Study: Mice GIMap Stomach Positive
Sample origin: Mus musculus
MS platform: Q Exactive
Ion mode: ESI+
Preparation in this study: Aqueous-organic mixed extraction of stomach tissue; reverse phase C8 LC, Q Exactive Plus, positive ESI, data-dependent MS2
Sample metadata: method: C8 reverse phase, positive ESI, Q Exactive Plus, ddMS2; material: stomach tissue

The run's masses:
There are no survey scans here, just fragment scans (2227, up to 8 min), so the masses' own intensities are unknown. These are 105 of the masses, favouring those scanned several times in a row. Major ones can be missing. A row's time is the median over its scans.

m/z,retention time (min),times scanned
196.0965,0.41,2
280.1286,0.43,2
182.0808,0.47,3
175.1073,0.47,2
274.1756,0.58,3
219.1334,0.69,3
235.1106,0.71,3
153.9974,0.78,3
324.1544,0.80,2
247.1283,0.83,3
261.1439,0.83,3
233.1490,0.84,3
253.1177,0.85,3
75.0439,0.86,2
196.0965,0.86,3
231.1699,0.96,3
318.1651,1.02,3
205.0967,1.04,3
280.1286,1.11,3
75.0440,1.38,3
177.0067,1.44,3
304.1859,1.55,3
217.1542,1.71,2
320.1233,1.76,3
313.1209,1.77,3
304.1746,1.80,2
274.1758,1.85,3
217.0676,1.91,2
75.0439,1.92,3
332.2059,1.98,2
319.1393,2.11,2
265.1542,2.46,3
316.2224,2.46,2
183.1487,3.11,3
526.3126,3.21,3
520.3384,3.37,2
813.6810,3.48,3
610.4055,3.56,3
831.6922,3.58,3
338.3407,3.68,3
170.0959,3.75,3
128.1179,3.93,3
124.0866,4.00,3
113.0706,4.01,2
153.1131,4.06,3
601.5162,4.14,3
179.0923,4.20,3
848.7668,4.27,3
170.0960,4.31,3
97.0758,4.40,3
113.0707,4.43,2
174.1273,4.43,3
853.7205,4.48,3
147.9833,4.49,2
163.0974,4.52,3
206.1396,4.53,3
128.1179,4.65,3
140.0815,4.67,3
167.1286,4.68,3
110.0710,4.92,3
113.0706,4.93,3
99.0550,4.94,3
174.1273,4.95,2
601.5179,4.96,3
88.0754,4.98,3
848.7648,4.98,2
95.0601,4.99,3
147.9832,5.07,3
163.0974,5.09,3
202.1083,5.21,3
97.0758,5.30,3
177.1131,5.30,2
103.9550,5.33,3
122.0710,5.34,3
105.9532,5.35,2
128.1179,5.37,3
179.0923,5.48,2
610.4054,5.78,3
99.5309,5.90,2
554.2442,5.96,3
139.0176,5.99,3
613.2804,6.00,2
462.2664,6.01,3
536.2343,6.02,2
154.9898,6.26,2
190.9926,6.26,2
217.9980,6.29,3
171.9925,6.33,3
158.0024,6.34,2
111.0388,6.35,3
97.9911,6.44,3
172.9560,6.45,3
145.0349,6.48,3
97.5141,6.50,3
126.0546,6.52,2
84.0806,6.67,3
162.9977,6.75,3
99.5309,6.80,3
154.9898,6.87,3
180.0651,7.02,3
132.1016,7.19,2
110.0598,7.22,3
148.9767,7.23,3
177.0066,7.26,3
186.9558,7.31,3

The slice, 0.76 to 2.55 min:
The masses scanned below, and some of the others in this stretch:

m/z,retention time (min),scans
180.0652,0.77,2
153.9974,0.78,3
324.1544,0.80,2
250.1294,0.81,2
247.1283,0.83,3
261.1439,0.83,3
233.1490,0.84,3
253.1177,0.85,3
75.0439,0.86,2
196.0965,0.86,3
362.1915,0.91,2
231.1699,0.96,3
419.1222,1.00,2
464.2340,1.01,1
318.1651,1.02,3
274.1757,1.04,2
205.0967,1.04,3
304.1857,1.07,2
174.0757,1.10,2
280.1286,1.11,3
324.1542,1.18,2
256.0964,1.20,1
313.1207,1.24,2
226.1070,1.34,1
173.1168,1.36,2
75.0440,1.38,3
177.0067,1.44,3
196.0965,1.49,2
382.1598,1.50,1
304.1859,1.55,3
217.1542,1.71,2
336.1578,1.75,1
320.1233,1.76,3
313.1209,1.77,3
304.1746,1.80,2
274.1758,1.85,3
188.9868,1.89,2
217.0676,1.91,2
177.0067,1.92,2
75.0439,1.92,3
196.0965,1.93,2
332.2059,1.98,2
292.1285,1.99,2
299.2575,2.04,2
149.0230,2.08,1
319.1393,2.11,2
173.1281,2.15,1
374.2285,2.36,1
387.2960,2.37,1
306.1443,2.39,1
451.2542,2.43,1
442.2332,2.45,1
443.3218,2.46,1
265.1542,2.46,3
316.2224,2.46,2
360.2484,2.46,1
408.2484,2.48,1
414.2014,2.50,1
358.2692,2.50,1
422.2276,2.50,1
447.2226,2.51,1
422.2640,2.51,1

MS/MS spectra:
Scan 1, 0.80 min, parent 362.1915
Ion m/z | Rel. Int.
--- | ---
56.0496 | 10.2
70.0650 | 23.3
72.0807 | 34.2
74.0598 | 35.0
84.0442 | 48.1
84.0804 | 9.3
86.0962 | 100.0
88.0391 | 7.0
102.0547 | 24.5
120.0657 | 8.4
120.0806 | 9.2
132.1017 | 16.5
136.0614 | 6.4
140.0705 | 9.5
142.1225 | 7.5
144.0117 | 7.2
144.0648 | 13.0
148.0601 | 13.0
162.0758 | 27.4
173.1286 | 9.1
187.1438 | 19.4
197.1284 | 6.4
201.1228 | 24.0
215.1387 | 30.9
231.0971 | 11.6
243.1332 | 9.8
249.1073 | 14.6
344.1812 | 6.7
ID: Likely formula C15H27N3O7 ([M+H]+, ion C15H28N3O7+). Confidence 0.98.
Peaks: 56.0496 = C3H6N+; 70.0650 = C4H8N+; 72.0807 = C4H10N+; 74.0598 = C3H8NO+; 84.0442 = C4H6NO+; 84.0804 = C5H10N+; 86.0962 = C5H12N+; 88.0391 = C3H6NO2+; 102.0547 = C4H8NO2+; 120.0657 = C4H10NO3+; 120.0806 = C8H10N+; 132.1017 = C6H14NO2+; 140.0705 = C7H10NO2+; 142.1225 = C8H16NO+; 144.0648 = C6H10NO3+; 148.0601 = C5H10NO4+; 162.0758 = C6H12NO4+; 173.1286 = C8H17N2O2+; 187.1438 = C9H19N2O2+; 197.1284 = C10H17N2O2+; 201.1228 = C9H17N2O3+; 215.1387 = C10H19N2O3+; 231.0971 = C9H15N2O5+; 243.1332 = C11H19N2O4+; 249.1073 = C9H17N2O6+; 344.1812 = C15H26N3O6+

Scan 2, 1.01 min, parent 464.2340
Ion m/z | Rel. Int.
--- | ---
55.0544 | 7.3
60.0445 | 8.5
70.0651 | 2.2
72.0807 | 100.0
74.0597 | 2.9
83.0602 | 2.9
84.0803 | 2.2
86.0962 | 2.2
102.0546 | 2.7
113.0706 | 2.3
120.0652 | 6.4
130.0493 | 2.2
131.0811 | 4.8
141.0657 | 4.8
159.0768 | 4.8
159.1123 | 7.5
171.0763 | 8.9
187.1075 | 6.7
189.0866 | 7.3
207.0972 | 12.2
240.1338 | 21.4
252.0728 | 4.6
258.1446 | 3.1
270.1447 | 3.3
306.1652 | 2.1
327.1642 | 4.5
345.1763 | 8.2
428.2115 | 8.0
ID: Likely formula C18H33N5O9 ([M+H]+, ion C18H34N5O9+). Confidence 0.97. Likely class: Polypeptides.
Chance of each structure for C18H33N5O9 [M+H]+: CC(N)C(=O)NC(CO)C(=O)NC(C(=O)NC(CO)C(=O)NC(C(=O)O)C(C)O)C(C)C (in silico), p=0.12; not listed, p=0.88
Peaks: 55.0544 = C4H7+; 60.0445 = C2H6NO+; 72.0807 = C4H10N+; 120.0652 = C4H10NO3+; 131.0811 = C5H11N2O2+; 141.0657 = C6H9N2O2+; 159.0768 = C6H11N2O3+; 159.1123 = C7H15N2O2+; 171.0763 = C7H11N2O3+; 187.1075 = C8H15N2O3+; 189.0866 = C7H13N2O4+; 207.0972 = C7H15N2O5+; 240.1338 = C11H18N3O3+; 252.0728 = C9H10N5O4+; 327.1642 = C13H27O9+; 345.1763 = C14H25N4O6+; 428.2115 = C18H30N5O7+

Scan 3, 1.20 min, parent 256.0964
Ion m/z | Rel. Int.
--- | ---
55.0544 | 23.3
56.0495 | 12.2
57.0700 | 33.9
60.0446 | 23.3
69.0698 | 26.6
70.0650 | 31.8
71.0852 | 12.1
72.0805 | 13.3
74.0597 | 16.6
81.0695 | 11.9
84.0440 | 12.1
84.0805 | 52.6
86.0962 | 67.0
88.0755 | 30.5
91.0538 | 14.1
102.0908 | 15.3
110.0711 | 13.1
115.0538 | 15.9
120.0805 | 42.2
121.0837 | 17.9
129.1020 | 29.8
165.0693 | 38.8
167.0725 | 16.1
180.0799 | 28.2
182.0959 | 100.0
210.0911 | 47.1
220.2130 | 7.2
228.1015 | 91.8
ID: Best ion formula, uncertain: C15H14NO3+. Confidence 0.54.
Chance of each structure for C15H13NO3 [M+H]+: O=Cc1ccc2n1C(Cc1ccccc1)C(=O)OC2, p=0.45; not listed, p=0.55
Peaks: 55.0544 = C4H7+; 56.0495 = C3H6N+; 60.0446 = C2H6NO+; 69.0698 = C5H9+; 70.0650 = C4H8N+; 74.0597 = C3H8NO+; 81.0695 = C6H9+; 84.0440 = C4H6NO+; 91.0538 = C7H7+; 115.0538 = C9H7+; 120.0805 = C8H10N+; 165.0693 = C13H9+; 167.0725 = C12H9N+•; 180.0799 = C13H10N+; 182.0959 = C13H12N+; 210.0911 = C14H12NO+; 228.1015 = C14H14NO2+

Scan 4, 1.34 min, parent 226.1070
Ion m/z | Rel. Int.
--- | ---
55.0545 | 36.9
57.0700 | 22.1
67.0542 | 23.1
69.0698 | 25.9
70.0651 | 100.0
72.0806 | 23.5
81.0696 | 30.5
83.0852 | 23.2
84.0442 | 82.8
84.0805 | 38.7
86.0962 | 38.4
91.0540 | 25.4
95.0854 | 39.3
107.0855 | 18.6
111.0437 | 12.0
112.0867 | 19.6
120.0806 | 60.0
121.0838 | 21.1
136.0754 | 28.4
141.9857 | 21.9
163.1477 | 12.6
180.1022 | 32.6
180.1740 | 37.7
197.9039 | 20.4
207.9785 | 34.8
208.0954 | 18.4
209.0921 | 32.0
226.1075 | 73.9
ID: Composition C11H16NO4+; not identified further. Confidence 0.98.
Peaks: 55.0545 = C4H7+; 57.0700 = C4H9+; 67.0542 = C5H7+; 69.0698 = C5H9+; 70.0651 = C4H8N+; 72.0806 = C4H10N+; 81.0696 = C6H9+; 83.0852 = C6H11+; 84.0442 = C4H6NO+; 84.0805 = C5H10N+; 86.0962 = C5H12N+; 91.0540 = C7H7+; 95.0854 = C7H11+; 107.0855 = C8H11+; 111.0437 = C6H7O2+; 120.0806 = C8H10N+; 136.0754 = C8H10NO+; 180.1022 = C10H14NO2+; 208.0954 = C11H14NO3+; 226.1075 = C11H16NO4+ precursor

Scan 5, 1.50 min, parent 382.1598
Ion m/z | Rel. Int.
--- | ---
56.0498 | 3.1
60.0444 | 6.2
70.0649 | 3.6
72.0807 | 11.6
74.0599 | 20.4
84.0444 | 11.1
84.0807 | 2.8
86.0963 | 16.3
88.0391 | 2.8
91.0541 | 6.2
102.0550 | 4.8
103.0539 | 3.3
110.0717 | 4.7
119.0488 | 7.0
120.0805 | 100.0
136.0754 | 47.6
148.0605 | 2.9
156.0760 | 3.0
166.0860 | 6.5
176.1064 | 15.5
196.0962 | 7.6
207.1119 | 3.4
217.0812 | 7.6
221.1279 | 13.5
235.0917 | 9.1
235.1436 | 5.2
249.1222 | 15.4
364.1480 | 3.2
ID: Likely formula C17H23N3O7 ([M+H]+, ion C17H24N3O7+). Confidence 0.96.
Peaks: 60.0444 = C2H6NO+; 72.0807 = C4H10N+; 74.0599 = C3H8NO+; 84.0444 = C4H6NO+; 86.0963 = C5H12N+; 91.0541 = C7H7+; 102.0550 = C4H8NO2+; 110.0717 = C5H8N3+; 119.0488 = C8H7O+; 120.0805 = C8H10N+; 136.0754 = C8H10NO+; 166.0860 = C9H12NO2+; 176.1064 = C11H14NO+; 196.0962 = C10H14NO3+; 217.0812 = C8H13N2O5+; 221.1279 = C12H17N2O2+; 235.0917 = C8H15N2O6+; 235.1436 = C13H19N2O2+; 249.1222 = C13H17N2O3+

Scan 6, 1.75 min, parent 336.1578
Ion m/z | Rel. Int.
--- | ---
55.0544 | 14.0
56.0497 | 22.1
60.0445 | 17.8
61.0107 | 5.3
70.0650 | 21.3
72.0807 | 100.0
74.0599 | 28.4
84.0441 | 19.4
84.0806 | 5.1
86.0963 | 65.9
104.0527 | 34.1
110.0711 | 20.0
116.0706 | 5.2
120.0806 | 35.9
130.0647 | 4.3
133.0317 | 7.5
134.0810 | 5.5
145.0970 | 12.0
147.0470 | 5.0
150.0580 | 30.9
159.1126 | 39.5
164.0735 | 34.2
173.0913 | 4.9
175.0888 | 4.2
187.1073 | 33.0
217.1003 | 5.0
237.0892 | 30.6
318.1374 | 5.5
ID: Likely formula C13H25N3O5S ([M+H]+, ion C13H26N3O5S+). Confidence 0.95.
Chance of each structure for C13H25N3O5S [M+H]+: Val-Ser-Met, CSCCC(NC(=O)C(CO)NC(=O)C(N)C(C)C)C(=O)O, p=0.49; not listed, p=0.51
Peaks: 55.0544 = C4H7+; 56.0497 = C3H6N+; 60.0445 = C2H6NO+; 61.0107 = C2H5S+; 70.0650 = C4H8N+; 72.0807 = C4H10N+; 74.0599 = C3H8NO+; 84.0441 = C4H6NO+; 84.0806 = C5H10N+; 86.0963 = C5H12N+; 104.0527 = C4H10NS+; 110.0711 = C5H8N3+; 116.0706 = C5H10NO2+; 120.0806 = C8H10N+; 130.0647 = C9H8N+; 133.0317 = C5H9O2S+; 134.0810 = C5H12NO3+; 145.0970 = C6H13N2O2+; 147.0470 = C6H11O2S+; 150.0580 = C5H12NO2S+; 159.1126 = C7H15N2O2+; 164.0735 = C6H14NO2S+; 173.0913 = C7H13N2O3+; 175.0888 = C7H15N2OS+; 187.1073 = C8H15N2O3+; 217.1003 = C9H17N2O2S+; 237.0892 = C8H17N2O4S+

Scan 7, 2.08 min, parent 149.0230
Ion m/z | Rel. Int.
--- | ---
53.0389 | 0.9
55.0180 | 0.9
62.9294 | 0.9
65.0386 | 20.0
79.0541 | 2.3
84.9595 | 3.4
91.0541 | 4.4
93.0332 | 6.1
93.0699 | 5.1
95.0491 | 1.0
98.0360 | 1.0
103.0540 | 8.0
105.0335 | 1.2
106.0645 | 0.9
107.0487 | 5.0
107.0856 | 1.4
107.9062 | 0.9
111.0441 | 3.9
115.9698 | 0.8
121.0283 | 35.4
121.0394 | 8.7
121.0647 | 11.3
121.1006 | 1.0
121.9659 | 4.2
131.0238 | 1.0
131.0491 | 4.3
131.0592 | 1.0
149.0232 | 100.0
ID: Composition C8H5O3+; not identified further. Confidence 1.00.
Peaks: 65.0386 = C5H5+; 93.0332 = C6H5O+; 121.0283 = C7H5O2+; 149.0232 = C8H5O3+ precursor

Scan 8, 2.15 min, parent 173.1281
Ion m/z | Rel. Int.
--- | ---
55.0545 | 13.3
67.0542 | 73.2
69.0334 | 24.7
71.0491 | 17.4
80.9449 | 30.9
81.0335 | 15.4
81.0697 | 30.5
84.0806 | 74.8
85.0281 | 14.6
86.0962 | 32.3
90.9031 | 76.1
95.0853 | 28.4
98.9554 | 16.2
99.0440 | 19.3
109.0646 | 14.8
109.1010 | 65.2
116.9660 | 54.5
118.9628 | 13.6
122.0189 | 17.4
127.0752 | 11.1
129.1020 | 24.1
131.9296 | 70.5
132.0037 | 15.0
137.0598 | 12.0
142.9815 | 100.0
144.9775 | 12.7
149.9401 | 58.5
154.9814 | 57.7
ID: Best ion formula, uncertain: C8H17N2O2+. This ion alone may not settle the call. Some main peaks are unassigned, so the spectrum may be mixed.

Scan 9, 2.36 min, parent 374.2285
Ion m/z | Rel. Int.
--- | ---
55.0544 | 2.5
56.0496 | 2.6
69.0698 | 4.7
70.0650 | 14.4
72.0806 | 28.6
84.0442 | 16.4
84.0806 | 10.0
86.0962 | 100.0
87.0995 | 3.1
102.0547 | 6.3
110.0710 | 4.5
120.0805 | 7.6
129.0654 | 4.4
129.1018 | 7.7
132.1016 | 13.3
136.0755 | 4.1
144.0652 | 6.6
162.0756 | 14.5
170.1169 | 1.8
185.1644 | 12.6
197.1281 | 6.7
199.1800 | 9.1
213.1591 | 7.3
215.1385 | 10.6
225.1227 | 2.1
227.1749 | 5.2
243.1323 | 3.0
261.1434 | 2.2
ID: Tentatively Ile-Ile-Glu, CCC(C)C(N)C(=O)NC(C(=O)NC(CCC(=O)O)C(=O)O)C(C)CC or a related isomer (C17H31N3O6, [M+H]+). Confidence 0.50.
Chance of each structure for C17H31N3O6 [M+H]+: Ile-Ile-Glu, CCC(C)C(N)C(=O)NC(C(=O)NC(CCC(=O)O)C(=O)O)C(C)CC, p=0.15; Leu-Leu-Glu, CC(C)CC(N)C(=O)NC(CC(C)C)C(=O)NC(CCC(=O)O)C(=O)O, p=0.10; Ile-Leu-Glu, CCC(C)C(N)C(=O)NC(CC(C)C)C(=O)NC(CCC(=O)O)C(=O)O, p=0.07; Leu-Ile-Glu, CCC(C)C(NC(=O)C(N)CC(C)C)C(=O)NC(CCC(=O)O)C(=O)O, p=0.05; not listed, p=0.63
Peaks: 69.0698 = C5H9+; 70.0650 = C4H8N+; 72.0806 = C4H10N+; 84.0442 = C4H6NO+; 84.0806 = C5H10N+; 86.0962 = C5H12N+; 102.0547 = C4H8NO2+; 110.0710 = C5H8N3+; 120.0805 = C8H10N+; 129.0654 = C5H9N2O2+; 129.1018 = C6H13N2O+; 132.1016 = C6H14NO2+; 136.0755 = C8H10NO+; 144.0652 = C6H10NO3+; 162.0756 = C6H12NO4+; 185.1644 = C10H21N2O+; 197.1281 = C10H17N2O2+; 199.1800 = C11H23N2O+; 213.1591 = C11H21N2O2+; 215.1385 = C10H19N2O3+; 227.1749 = C12H23N2O2+

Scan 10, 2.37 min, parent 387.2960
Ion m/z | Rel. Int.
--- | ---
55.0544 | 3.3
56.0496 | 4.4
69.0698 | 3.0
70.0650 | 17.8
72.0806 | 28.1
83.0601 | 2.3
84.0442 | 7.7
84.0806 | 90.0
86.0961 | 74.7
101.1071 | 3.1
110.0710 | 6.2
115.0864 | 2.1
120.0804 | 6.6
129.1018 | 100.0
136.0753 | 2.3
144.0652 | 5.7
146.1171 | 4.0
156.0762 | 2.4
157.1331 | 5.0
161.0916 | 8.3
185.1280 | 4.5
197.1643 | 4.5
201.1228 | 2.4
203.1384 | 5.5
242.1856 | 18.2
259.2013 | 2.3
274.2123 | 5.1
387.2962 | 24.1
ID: Likely formula C19H38N4O4 ([M+H]+, ion C19H39N4O4+). Confidence 0.98. Likely class: Polypeptides.
Peaks: 56.0496 = C3H6N+; 70.0650 = C4H8N+; 72.0806 = C4H10N+; 84.0442 = C4H6NO+; 84.0806 = C5H10N+; 86.0961 = C5H12N+; 110.0710 = C5H8N3+; 120.0804 = C8H10N+; 129.1018 = C6H13N2O+; 144.0652 = C6H10NO3+; 157.1331 = C8H17N2O+; 161.0916 = C6H13N2O3+; 185.1280 = C9H17N2O2+; 197.1643 = C11H21N2O+; 203.1384 = C9H19N2O3+; 242.1856 = C12H24N3O2+; 274.2123 = C13H28N3O3+; 387.2962 = C19H39N4O4+ precursor

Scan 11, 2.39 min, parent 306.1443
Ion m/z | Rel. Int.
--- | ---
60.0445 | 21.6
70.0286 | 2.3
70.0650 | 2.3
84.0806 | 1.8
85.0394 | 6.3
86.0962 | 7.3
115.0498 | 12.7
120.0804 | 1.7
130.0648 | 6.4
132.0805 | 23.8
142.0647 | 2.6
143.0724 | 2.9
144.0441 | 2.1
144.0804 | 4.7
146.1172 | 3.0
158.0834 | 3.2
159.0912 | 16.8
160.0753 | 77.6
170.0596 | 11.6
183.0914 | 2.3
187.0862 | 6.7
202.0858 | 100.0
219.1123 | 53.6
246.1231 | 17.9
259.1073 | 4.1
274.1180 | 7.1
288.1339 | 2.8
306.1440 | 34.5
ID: [M+H]+ of C15H19N3O4; probably COC(=O)C(Cc1c[nH]c2ccccc12)NC(=O)C(N)CO or a near isomer. Confidence 0.75. Likely class: Carboxylic acids and derivatives.
Peaks: 60.0445 = C2H6NO+; 85.0394 = C3H5N2O+; 86.0962 = C5H12N+; 115.0498 = C4H7N2O2+; 130.0648 = C9H8N+; 132.0805 = C9H10N+; 144.0804 = C10H10N+; 159.0912 = C10H11N2+; 160.0753 = C10H10NO+; 170.0596 = C11H8NO+; 187.0862 = C11H11N2O+; 202.0858 = C12H12NO2+; 219.1123 = C12H15N2O2+; 246.1231 = C13H16N3O2+; 259.1073 = C14H15N2O3+; 274.1180 = C14H16N3O3+; 306.1440 = C15H20N3O4+ precursor

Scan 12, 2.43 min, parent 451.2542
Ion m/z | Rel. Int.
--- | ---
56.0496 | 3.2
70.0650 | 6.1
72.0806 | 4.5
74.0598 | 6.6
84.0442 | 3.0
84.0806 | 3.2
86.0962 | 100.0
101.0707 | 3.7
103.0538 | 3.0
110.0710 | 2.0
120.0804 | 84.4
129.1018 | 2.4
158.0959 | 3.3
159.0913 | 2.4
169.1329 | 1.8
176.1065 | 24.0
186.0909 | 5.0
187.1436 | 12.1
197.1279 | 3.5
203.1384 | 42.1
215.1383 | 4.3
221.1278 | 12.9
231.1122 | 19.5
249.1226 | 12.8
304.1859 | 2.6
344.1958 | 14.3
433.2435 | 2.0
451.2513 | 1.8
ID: Likely formula C22H34N4O6 ([M+H]+, ion C22H35N4O6+). Confidence 0.98. Likely class: Polypeptides.
Chance of each structure for C22H34N4O6 [M+H]+: CC(C)CC(NC(=O)C(NC(=O)C(N)Cc1ccccc1)C(C)O)C(=O)NC(C)C(=O)O (in silico), p=0.13; not listed, p=0.87
Peaks: 70.0650 = C4H8N+; 72.0806 = C4H10N+; 74.0598 = C3H8NO+; 86.0962 = C5H12N+; 120.0804 = C8H10N+; 176.1065 = C11H14NO+; 186.0909 = C12H12NO+; 187.1436 = C9H19N2O2+; 203.1384 = C9H19N2O3+; 215.1383 = C10H19N2O3+; 221.1278 = C12H17N2O2+; 231.1122 = C13H15N2O2+; 249.1226 = C13H17N2O3+; 344.1958 = C19H26N3O3+; 451.2513 = C22H35N4O6+ precursor

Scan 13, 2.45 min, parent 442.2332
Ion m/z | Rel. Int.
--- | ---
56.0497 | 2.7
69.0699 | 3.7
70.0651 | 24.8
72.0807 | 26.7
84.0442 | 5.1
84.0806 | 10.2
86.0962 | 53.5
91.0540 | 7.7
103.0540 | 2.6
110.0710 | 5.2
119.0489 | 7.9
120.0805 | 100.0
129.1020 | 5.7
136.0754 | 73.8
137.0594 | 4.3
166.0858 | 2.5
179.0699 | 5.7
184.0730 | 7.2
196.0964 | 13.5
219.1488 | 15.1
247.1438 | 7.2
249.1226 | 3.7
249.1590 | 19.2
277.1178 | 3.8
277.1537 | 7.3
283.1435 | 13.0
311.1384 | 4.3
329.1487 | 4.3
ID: Likely formula C24H31N3O5 ([M+H]+, ion C24H32N3O5+). Confidence 0.96.
Chance of each structure for C24H31N3O5 [M+H]+: Tyr-Leu-Phe, CC(C)CC(NC(=O)C(N)Cc1ccc(O)cc1)C(=O)NC(Cc1ccccc1)C(=O)O, p=0.06; Tyr-Phe-Leu, CC(C)CC(NC(=O)C(Cc1ccccc1)NC(=O)C(N)Cc1ccc(O)cc1)C(=O)O, p=0.05; Tyr-Phe-Ile, CCC(C)C(NC(=O)C(Cc1ccccc1)NC(=O)C(N)Cc1ccc(O)cc1)C(=O)O, p=0.04; not listed, p=0.85
Peaks: 70.0651 = C4H8N+; 72.0807 = C4H10N+; 84.0442 = C4H6NO+; 84.0806 = C5H10N+; 86.0962 = C5H12N+; 91.0540 = C7H7+; 110.0710 = C5H8N3+; 119.0489 = C8H7O+; 120.0805 = C8H10N+; 129.1020 = C6H13N2O+; 136.0754 = C8H10NO+; 137.0594 = C8H9O2+; 179.0699 = C10H11O3+; 196.0964 = C10H14NO3+; 219.1488 = C13H19N2O+; 247.1438 = C14H19N2O2+; 249.1590 = C14H21N2O2+; 277.1537 = C15H21N2O3+; 283.1435 = C17H19N2O2+; 311.1384 = C18H19N2O3+; 329.1487 = C18H21N2O4+

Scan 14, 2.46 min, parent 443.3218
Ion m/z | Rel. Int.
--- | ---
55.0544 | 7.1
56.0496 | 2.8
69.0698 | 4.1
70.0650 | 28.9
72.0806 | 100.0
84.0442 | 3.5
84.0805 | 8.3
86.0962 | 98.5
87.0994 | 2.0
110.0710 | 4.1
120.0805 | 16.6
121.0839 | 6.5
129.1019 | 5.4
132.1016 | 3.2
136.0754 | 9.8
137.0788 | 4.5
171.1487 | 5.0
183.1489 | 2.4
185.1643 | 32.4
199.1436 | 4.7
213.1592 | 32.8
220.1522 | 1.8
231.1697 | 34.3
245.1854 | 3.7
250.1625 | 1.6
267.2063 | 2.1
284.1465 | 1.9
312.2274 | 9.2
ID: Likely formula C22H42N4O5 ([M+H]+, ion C22H43N4O5+). Confidence 0.98. Likely class: Polypeptides.
Peaks: 55.0544 = C4H7+; 69.0698 = C5H9+; 70.0650 = C4H8N+; 72.0806 = C4H10N+; 84.0805 = C5H10N+; 86.0962 = C5H12N+; 110.0710 = C5H8N3+; 120.0805 = C8H10N+; 129.1019 = C6H13N2O+; 136.0754 = C8H10NO+; 171.1487 = C9H19N2O+; 185.1643 = C10H21N2O+; 199.1436 = C10H19N2O2+; 213.1592 = C11H21N2O2+; 231.1697 = C11H23N2O3+; 312.2274 = C16H30N3O3+

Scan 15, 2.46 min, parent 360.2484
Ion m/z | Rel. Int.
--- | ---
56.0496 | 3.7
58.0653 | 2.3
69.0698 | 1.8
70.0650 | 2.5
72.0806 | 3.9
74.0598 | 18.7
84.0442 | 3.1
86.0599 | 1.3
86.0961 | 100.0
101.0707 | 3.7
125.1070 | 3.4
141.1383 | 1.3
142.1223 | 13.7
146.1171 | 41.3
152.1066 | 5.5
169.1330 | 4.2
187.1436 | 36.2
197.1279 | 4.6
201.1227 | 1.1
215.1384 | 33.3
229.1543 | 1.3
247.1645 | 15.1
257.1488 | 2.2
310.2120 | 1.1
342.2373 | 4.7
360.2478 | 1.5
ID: Likely formula C17H33N3O5 ([M+H]+, ion C17H34N3O5+). Confidence 0.97. Likely class: Polypeptides.
Peaks: 74.0598 = C3H8NO+; 86.0961 = C5H12N+; 142.1223 = C8H16NO+; 146.1171 = C7H16NO2+; 152.1066 = C9H14NO+; 169.1330 = C9H17N2O+; 187.1436 = C9H19N2O2+; 197.1279 = C10H17N2O2+; 215.1384 = C10H19N2O3+; 247.1645 = C11H23N2O4+; 342.2373 = C17H32N3O4+; 360.2478 = C17H34N3O5+ precursor

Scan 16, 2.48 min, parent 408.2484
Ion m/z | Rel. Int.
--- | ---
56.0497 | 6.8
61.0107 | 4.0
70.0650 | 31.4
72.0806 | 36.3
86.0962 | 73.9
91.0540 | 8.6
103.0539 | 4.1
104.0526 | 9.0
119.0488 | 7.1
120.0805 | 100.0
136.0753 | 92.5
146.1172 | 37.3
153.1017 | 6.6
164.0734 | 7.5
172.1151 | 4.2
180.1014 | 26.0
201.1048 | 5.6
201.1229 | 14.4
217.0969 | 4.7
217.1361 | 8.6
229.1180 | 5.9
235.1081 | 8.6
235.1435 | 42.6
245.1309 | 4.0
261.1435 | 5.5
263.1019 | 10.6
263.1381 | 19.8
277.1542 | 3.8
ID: Likely formula C21H33N3O5 ([M+H]+, ion C21H34N3O5+). Confidence 0.95. Likely class: Polypeptides.
Chance of each structure for C21H33N3O5 [M+H]+: COC(=O)C(CC(C)C)NC(=O)C(NC(=O)C(N)Cc1ccc(O)cc1)C(C)C (in silico), p=0.06; CCC(C)C(NC(=O)C(NC(=O)C(N)Cc1ccc(O)cc1)C(C)C)C(=O)OC (in silico), p=0.04; not listed, p=0.90
Peaks: 56.0497 = C3H6N+; 70.0650 = C4H8N+; 72.0806 = C4H10N+; 86.0962 = C5H12N+; 91.0540 = C7H7+; 103.0539 = C8H7+; 119.0488 = C8H7O+; 120.0805 = C8H10N+; 136.0753 = C8H10NO+; 146.1172 = C7H16NO2+; 153.1017 = C8H13N2O+; 180.1014 = C10H14NO2+; 201.1229 = C9H17N2O3+; 217.0969 = C12H13N2O2+; 229.1180 = C10H17N2O4+; 235.1081 = C12H15N2O3+; 235.1435 = C13H19N2O2+; 261.1435 = C11H21N2O5+; 263.1019 = C13H15N2O4+; 263.1381 = C14H19N2O3+

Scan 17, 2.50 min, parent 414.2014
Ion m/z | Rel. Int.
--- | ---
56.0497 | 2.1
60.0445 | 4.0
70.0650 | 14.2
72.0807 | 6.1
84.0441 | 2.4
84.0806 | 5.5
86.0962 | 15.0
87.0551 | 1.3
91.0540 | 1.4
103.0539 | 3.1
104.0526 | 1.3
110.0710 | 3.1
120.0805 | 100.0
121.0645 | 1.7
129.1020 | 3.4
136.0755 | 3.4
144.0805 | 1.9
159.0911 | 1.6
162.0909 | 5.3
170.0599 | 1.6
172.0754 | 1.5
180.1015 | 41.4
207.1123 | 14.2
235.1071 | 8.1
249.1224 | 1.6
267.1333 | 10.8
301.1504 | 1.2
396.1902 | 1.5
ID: Likely formula C22H27N3O5 ([M+H]+, ion C22H28N3O5+). Confidence 1.00. Likely class: Polypeptides.
Chance of each structure for C22H27N3O5 [M+H]+: COC(=O)C(Cc1ccccc1)NC(=O)C(CO)NC(=O)C(N)Cc1ccccc1 (in silico), p=0.23; not listed, p=0.77
Peaks: 60.0445 = C2H6NO+; 70.0650 = C4H8N+; 72.0807 = C4H10N+; 84.0806 = C5H10N+; 86.0962 = C5H12N+; 120.0805 = C8H10N+; 162.0909 = C10H12NO+; 180.1015 = C10H14NO2+; 207.1123 = C11H15N2O2+; 235.1071 = C12H15N2O3+; 267.1333 = C13H19N2O4+

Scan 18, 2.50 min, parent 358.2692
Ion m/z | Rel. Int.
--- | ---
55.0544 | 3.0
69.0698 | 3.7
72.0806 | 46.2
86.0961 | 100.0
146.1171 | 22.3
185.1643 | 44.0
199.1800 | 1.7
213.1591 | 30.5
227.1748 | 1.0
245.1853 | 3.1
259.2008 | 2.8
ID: Likely formula C18H35N3O4 ([M+H]+, ion C18H36N3O4+). Confidence 0.99. Likely class: Polypeptides.
Peaks: 72.0806 = C4H10N+; 86.0961 = C5H12N+; 146.1171 = C7H16NO2+; 185.1643 = C10H21N2O+; 213.1591 = C11H21N2O2+

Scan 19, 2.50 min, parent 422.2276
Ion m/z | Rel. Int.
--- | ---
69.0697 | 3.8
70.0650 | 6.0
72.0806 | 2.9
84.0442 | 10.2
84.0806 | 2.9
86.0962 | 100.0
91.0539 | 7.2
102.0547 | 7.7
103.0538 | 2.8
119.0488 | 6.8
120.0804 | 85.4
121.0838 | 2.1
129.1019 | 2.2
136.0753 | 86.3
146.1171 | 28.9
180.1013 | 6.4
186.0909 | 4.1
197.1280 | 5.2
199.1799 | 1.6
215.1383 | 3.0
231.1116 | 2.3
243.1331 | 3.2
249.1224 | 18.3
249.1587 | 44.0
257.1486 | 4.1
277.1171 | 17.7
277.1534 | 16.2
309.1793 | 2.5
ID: Likely formula C21H31N3O6 ([M+H]+, ion C21H32N3O6+). Confidence 0.93. Likely class: Polypeptides.
Peaks: 70.0650 = C4H8N+; 84.0442 = C4H6NO+; 86.0962 = C5H12N+; 91.0539 = C7H7+; 102.0547 = C4H8NO2+; 119.0488 = C8H7O+; 120.0804 = C8H10N+; 136.0753 = C8H10NO+; 146.1171 = C7H16NO2+; 180.1013 = C10H14NO2+; 186.0909 = C12H12NO+; 197.1280 = C10H17N2O2+; 249.1224 = C13H17N2O3+; 249.1587 = C14H21N2O2+; 257.1486 = C12H21N2O4+; 277.1171 = C14H17N2O4+; 277.1534 = C15H21N2O3+

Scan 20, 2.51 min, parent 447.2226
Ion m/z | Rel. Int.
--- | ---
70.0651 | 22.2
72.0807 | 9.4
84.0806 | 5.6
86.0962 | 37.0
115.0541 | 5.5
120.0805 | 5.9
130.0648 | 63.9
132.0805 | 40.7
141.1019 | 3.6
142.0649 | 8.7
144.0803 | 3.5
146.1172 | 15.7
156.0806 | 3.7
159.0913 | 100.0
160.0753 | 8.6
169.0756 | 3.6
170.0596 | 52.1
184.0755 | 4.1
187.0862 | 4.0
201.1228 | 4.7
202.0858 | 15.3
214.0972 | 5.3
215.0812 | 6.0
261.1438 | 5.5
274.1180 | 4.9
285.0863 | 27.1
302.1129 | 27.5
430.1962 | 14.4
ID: Likely formula C22H30N4O6 ([M+H]+, ion C22H31N4O6+). Confidence 0.99. Likely class: Polypeptides.
Chance of each structure for C22H30N4O6 [M+H]+: CCC(C)C(NC(=O)C(CC(=O)O)NC(=O)C(N)Cc1c[nH]c2ccccc12)C(=O)OC (in silico), p=0.14; COC(=O)C(CC(C)C)NC(=O)C(CC(=O)O)NC(=O)C(N)Cc1c[nH]c2ccccc12 (in silico), p=0.07; not listed, p=0.79
Peaks: 70.0651 = C4H8N+; 72.0807 = C4H10N+; 84.0806 = C5H10N+; 86.0962 = C5H12N+; 115.0541 = C9H7+; 120.0805 = C8H10N+; 130.0648 = C9H8N+; 132.0805 = C9H10N+; 142.0649 = C10H8N+; 146.1172 = C7H16NO2+; 159.0913 = C10H11N2+; 160.0753 = C10H10NO+; 170.0596 = C11H8NO+; 184.0755 = C12H10NO+; 201.1228 = C9H17N2O3+; 202.0858 = C12H12NO2+; 214.0972 = C12H12N3O+; 215.0812 = C12H11N2O2+; 261.1438 = C11H21N2O5+; 274.1180 = C14H16N3O3+; 285.0863 = C15H13N2O4+; 302.1129 = C15H16N3O4+; 430.1962 = C22H28N3O6+

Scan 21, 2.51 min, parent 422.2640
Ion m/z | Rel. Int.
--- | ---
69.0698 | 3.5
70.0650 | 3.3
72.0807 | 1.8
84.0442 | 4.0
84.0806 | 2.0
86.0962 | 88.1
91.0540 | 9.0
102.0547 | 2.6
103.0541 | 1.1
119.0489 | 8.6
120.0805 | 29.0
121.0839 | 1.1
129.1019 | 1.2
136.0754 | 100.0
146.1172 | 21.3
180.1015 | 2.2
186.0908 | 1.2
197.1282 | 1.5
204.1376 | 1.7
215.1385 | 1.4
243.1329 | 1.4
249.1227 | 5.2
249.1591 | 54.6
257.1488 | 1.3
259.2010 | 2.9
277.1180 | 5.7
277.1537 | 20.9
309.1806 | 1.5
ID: Likely formula C22H35N3O5 ([M+H]+, ion C22H36N3O5+). Confidence 0.98.
Peaks: 84.0442 = C4H6NO+; 86.0962 = C5H12N+; 91.0540 = C7H7+; 119.0489 = C8H7O+; 120.0805 = C8H10N+; 136.0754 = C8H10NO+; 146.1172 = C7H16NO2+; 249.1227 = C13H17N2O3+; 249.1591 = C14H21N2O2+; 277.1180 = C14H17N2O4+; 277.1537 = C15H21N2O3+

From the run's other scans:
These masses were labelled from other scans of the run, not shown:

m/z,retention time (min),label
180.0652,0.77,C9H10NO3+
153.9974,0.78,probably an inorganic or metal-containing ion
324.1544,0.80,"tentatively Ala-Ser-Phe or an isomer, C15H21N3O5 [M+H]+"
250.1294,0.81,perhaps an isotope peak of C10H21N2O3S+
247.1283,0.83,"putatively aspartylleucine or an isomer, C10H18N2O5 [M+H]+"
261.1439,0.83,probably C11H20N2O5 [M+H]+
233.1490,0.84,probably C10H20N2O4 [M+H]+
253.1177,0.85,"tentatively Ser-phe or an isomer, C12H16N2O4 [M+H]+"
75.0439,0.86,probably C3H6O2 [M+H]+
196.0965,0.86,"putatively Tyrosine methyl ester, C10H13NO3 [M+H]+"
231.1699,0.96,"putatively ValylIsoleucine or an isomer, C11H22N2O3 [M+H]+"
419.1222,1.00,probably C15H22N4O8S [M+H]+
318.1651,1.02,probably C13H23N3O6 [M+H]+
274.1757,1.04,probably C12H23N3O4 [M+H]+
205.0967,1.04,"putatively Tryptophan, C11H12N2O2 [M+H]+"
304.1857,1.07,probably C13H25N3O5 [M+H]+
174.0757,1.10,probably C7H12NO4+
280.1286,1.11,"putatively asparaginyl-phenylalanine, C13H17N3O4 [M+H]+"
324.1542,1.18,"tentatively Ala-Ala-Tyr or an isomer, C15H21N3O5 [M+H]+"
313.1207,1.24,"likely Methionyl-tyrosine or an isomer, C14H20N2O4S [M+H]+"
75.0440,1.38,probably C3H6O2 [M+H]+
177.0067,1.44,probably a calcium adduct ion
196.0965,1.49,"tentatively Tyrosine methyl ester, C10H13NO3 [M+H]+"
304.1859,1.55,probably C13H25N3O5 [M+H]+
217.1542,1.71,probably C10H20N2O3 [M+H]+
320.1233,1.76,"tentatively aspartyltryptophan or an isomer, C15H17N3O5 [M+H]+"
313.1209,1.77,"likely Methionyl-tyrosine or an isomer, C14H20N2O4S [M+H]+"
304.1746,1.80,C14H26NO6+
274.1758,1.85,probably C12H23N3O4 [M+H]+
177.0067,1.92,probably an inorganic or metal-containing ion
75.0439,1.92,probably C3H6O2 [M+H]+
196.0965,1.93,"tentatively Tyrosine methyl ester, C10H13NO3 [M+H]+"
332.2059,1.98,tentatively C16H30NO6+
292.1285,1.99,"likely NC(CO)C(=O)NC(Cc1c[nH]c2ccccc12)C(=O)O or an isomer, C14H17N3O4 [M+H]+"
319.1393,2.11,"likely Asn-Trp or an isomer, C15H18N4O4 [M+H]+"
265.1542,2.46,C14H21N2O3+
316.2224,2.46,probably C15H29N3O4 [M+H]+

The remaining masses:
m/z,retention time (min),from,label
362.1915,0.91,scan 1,probably C15H27N3O7 [M+H]+
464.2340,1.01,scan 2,probably C18H33N5O9 [M+H]+
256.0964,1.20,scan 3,tentatively C15H14NO3+
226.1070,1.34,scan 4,C11H16NO4+
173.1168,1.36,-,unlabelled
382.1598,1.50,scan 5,probably C17H23N3O7 [M+H]+
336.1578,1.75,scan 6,probably C13H25N3O5S [M+H]+
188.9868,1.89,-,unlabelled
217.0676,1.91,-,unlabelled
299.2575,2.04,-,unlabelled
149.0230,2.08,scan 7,C8H5O3+
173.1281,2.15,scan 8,tentatively C8H17N2O2+ (the spectrum may be mixed)
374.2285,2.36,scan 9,"tentatively Ile-Ile-Glu or an isomer, C17H31N3O6 [M+H]+"
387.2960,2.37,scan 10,probably C19H38N4O4 [M+H]+
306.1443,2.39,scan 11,"likely COC(=O)C(Cc1c[nH]c2ccccc12)NC(=O)C(N)CO or an isomer, C15H19N3O4 [M+H]+"
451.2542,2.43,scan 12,probably C22H34N4O6 [M+H]+
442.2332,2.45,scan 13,probably C24H31N3O5 [M+H]+
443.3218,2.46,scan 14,probably C22H42N4O5 [M+H]+
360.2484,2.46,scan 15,probably C17H33N3O5 [M+H]+
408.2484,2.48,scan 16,probably C21H33N3O5 [M+H]+
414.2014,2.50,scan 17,probably C22H27N3O5 [M+H]+
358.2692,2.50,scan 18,probably C18H35N3O4 [M+H]+
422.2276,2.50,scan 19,probably C21H31N3O6 [M+H]+
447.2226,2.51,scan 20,probably C22H30N4O6 [M+H]+
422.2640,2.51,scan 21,probably C22H35N3O5 [M+H]+